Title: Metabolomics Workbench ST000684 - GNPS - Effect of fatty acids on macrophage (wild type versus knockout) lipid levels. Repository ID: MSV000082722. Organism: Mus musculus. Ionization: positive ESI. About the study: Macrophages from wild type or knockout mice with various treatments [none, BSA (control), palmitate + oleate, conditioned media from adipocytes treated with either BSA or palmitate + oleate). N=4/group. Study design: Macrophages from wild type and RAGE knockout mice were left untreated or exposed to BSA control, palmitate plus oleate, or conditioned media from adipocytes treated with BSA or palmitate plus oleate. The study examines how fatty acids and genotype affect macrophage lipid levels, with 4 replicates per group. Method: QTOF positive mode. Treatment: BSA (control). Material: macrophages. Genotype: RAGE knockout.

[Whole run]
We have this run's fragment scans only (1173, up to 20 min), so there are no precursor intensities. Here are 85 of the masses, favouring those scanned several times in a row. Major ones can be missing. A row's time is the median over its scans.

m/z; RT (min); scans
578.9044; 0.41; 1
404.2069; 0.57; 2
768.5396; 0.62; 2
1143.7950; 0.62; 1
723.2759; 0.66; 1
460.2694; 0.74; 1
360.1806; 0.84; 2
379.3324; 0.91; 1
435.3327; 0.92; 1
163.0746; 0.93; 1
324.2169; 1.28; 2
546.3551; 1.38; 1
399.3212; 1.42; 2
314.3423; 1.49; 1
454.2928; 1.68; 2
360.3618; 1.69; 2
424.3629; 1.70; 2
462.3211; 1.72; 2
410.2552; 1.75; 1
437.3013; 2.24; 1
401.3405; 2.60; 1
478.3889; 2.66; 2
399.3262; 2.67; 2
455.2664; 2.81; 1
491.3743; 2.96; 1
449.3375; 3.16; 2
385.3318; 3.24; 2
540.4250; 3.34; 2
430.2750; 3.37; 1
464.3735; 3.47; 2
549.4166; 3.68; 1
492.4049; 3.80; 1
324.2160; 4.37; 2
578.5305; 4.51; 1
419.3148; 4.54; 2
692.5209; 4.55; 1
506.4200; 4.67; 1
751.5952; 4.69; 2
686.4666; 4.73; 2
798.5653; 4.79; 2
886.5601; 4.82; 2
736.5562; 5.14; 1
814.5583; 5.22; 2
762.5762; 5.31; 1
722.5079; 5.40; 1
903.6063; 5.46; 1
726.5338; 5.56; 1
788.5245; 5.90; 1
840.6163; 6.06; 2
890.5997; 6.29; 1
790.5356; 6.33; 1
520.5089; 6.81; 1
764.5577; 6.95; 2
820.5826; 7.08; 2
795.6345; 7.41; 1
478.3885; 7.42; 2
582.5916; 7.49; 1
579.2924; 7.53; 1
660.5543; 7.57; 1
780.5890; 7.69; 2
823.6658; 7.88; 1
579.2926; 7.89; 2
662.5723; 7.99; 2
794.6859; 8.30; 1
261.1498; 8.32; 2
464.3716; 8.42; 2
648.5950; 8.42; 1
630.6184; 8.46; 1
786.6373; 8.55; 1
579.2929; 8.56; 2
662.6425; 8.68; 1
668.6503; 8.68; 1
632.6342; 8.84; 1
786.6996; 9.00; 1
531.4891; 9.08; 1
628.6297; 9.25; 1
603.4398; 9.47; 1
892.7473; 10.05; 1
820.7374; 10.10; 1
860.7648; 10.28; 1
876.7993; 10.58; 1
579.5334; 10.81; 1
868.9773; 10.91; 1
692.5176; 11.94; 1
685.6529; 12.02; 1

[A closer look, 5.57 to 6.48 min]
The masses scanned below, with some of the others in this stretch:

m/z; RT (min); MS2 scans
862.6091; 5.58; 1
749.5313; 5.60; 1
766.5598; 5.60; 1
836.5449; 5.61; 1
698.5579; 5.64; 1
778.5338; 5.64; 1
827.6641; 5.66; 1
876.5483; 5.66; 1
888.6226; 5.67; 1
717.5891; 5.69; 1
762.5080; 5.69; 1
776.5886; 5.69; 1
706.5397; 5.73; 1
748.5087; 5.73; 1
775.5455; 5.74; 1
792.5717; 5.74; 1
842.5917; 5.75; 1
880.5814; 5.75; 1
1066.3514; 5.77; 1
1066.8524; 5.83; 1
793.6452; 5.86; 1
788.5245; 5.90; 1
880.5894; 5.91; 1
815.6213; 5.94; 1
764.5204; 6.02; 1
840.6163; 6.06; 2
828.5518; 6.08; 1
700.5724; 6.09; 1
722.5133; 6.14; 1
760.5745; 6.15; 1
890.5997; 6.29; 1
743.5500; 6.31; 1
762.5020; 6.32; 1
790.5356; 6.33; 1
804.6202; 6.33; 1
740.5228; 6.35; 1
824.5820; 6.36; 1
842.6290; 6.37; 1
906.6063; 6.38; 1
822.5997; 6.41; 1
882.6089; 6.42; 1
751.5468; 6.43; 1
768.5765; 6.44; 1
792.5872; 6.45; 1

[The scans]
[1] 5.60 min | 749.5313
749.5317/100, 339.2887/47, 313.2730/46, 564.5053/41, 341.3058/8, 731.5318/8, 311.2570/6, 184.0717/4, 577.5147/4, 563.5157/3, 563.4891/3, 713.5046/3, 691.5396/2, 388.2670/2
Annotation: Likely formula C40H77O10P ([M+H]+, ion C40H78O10P+). Class: Glycerophospholipids.
Annotated peaks: 311.2570 C19H35O3+; 313.2730 C19H37O3+; 339.2887 C21H39O3+; 341.3058 C21H41O3+; 563.4891 C32H67O7+; 563.5157 C33H72O4P+; 577.5147 C37H69O4+; 749.5317 C40H78O10P+ precursor

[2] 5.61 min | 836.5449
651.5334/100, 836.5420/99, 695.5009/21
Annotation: Fragments are those of a phosphatidylserine. Mass fits PS 40:6, C46H78NO10P, as [M+H]+. Sum composition; the individual chains are not resolved.
Annotated peaks: 695.5009 C40H72O7P+; 836.5420 C46H79NO10P+ precursor

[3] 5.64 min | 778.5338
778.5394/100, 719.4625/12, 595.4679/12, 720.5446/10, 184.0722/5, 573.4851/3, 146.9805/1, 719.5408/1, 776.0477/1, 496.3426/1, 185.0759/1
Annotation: Likely the lipid PC 36:6 (C44H76NO8P, [M+H]+).
Annotated peaks: 184.0722 C5H15NO4P+; 496.3426 C31H46NO4+; 573.4851 C37H65O4+; 719.4625 C41H68O8P+ (C3H9N lost); 778.5394 C44H77NO8P+ precursor

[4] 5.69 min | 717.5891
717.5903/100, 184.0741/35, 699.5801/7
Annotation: Lipid: SM 35:1;O2 (C40H81N2O6P, [M+H]+).
Annotated peaks: 184.0741 C5H15NO4P+; 699.5801 C40H80N2O5P+ (H2O lost); 717.5903 C40H82N2O6P+ precursor

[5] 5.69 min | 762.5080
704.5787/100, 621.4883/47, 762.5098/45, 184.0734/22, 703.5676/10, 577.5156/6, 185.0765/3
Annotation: Ion formula C43H73NO8P+; adduct and structure open.

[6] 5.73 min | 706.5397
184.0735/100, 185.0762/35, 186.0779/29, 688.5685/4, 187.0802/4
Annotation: phosphatidylcholine; PC 30:0; C38H76NO8P; [M+H]+.
Annotated peaks: 184.0735 C5H15NO4P+

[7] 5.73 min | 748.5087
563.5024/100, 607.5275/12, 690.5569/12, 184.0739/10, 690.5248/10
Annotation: [M+H]+ of PS 33:1, C39H74NO10P (rule-based lipid annotation). Only the total of carbons and double bonds is known.
Annotated peaks: 563.5024 C36H67O4+; 607.5275 C38H71O5+

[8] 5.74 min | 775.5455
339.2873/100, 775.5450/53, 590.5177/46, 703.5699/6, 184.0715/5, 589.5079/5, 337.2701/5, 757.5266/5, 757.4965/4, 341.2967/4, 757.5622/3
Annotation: Best ion formula, uncertain: C42H80O10P+.
Annotated peaks: 339.2873 C21H39O3+; 775.5450 C42H80O10P+ precursor

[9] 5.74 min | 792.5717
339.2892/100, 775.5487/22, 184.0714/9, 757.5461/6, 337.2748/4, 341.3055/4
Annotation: Best ion formula, uncertain: C42H83NO10P+. A better scan would help confirm this.
Annotated peaks: 337.2748 C21H37O3+; 339.2892 C21H39O3+; 341.3055 C21H41O3+; 775.5487 C42H80O10P+ (NH3 lost)

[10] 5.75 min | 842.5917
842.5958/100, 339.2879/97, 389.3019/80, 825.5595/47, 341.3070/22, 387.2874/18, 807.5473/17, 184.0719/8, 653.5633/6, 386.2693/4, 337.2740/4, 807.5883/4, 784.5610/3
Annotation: Ion formula C46H85NO10P+; adduct and structure open. Class: Glycerophospholipids.
Annotated peaks: 184.0719 C5H15NO4P+; 339.2879 C21H39O3+; 341.3070 C24H39N+•; 386.2693 C24H36NO3+; 387.2874 C25H39O3+; 389.3019 C25H41O3+; 653.5633 C40H78O4P+; 807.5473 C46H80O9P+ (H2O + NH3 lost); 825.5595 C46H82O10P+ (NH3 lost); 842.5958 C46H85NO10P+ precursor

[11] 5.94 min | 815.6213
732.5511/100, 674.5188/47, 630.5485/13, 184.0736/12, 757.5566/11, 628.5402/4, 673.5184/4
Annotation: Best ion formula, uncertain: C45H88N2O8P+.
Annotated peaks: 184.0736 C5H15NO4P+; 628.5402 C37H75NO4P+; 732.5511 C40H79NO8P+ (C5H9N lost); 757.5566 C42H80NO8P+•

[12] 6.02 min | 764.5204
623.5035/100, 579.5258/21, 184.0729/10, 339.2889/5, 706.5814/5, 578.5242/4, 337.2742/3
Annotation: Best ion formula, uncertain: C43H75NO8P+. This spectrum alone may not be enough to confirm it.
Annotated peaks: 184.0729 C5H15NO4P+; 339.2889 C21H39O3+; 623.5035 C41H67O4+

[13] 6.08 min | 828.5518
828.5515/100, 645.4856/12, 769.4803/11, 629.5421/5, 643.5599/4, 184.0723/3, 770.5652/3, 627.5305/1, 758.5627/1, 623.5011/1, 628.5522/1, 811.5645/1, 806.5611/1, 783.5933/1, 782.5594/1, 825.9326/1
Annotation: Likely formula C46H80NO8P ([M+Na]+, ion C46H80NNaO8P+). Class: Glycerophospholipids.
Annotated peaks: 769.4803 C43H71NaO8P+ (C3H9N lost); 828.5515 C46H80NNaO8P+ precursor

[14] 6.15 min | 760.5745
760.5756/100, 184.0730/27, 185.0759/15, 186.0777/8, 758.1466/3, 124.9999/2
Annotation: Likely the lipid PC 34:2 (C42H80NO8P, [M+H]+). The selected precursor is its M+2 isotope peak.

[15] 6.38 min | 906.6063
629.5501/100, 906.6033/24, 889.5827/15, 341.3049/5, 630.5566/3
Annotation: A weak lead: PI 38:3, C47H85O13P, [M+NH4]+.
Annotated peaks: 341.3049 C21H41O3+; 629.5501 C41H73O4+; 889.5827 C47H86O13P+ (NH3 lost); 906.6033 C47H89NO13P+ precursor

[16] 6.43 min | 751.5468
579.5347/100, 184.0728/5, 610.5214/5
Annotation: Best ion formula, uncertain: C40H80O10P+.
Annotated peaks: 579.5347 C37H71O4+

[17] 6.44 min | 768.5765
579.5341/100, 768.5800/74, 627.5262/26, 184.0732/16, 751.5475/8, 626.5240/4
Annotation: PG 34:0, C40H79O10P, [M+NH4]+; phosphatidylglycerol (or its isomer BMP) by its class-specific fragments.
Annotated peaks: 579.5341 C37H71O4+; 751.5475 C40H80O10P+ (NH3 lost); 768.5800 C40H83NO10P+ precursor

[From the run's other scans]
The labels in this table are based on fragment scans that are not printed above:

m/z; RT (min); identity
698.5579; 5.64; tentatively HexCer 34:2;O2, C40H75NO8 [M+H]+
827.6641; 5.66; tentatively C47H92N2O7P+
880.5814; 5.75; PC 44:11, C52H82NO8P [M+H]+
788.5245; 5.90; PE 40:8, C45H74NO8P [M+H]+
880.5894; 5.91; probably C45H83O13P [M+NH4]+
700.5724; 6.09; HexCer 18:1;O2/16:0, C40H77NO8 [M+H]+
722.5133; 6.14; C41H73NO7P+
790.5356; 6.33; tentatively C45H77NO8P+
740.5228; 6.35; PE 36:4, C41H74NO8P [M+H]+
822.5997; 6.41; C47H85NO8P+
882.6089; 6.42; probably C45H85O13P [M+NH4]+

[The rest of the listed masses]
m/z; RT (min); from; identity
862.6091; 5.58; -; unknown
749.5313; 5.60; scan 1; probably C40H77O10P [M+H]+
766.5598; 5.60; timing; probably [M+NH4]+ of the molecule that gives 749.5313 (C40H77O10P)
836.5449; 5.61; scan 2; PS 40:6, C46H78NO10P [M+H]+
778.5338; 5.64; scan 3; likely PC 36:6, C44H76NO8P [M+H]+
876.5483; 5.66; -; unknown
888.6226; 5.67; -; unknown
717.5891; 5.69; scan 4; SM 35:1;O2, C40H81N2O6P [M+H]+
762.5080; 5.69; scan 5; probably C43H73NO8P+
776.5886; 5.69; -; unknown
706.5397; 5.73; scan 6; PC 30:0, C38H76NO8P [M+H]+
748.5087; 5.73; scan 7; PS 33:1, C39H74NO10P [M+H]+
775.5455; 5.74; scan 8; tentatively C42H80O10P+
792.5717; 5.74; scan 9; tentatively C42H83NO10P+
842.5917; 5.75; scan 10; C46H85NO10P+
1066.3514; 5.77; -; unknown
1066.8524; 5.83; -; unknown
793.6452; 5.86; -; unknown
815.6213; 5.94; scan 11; tentatively C45H88N2O8P+
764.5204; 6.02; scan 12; tentatively C43H75NO8P+
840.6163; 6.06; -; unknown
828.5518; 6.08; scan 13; probably C46H80NO8P [M+Na]+
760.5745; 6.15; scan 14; perhaps an isotope peak of C42H81NO8P+
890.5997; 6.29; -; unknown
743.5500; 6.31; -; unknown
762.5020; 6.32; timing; probably [M+Na]+ of the molecule that gives 740.5228 (PE 36:4)
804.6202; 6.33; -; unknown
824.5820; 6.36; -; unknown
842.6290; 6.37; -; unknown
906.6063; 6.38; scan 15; tentatively PI 38:3, C47H85O13P [M+NH4]+
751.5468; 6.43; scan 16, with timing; probably [M+H]+ of the molecule that gives 768.5765 (PG 34:0 or its isomer BMP)
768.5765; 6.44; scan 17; PG 34:0 or its isomer BMP, C40H79O10P [M+NH4]+
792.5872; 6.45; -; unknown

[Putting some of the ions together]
- At 5.60 min, 2 masses probably come from one molecule, C40H77O10P: 749.5313 [M+H]+ and 766.5598 [M+NH4]+.
- At 6.35 min, 2 masses probably come from one molecule, PE 36:4 (C41H74NO8P): 740.5228 [M+H]+ and 762.5020 [M+Na]+.
- At 6.44 min, 2 masses probably come from one molecule, PG 34:0 or its isomer BMP (C40H79O10P): 768.5765 [M+NH4]+ and 751.5468 [M+H]+.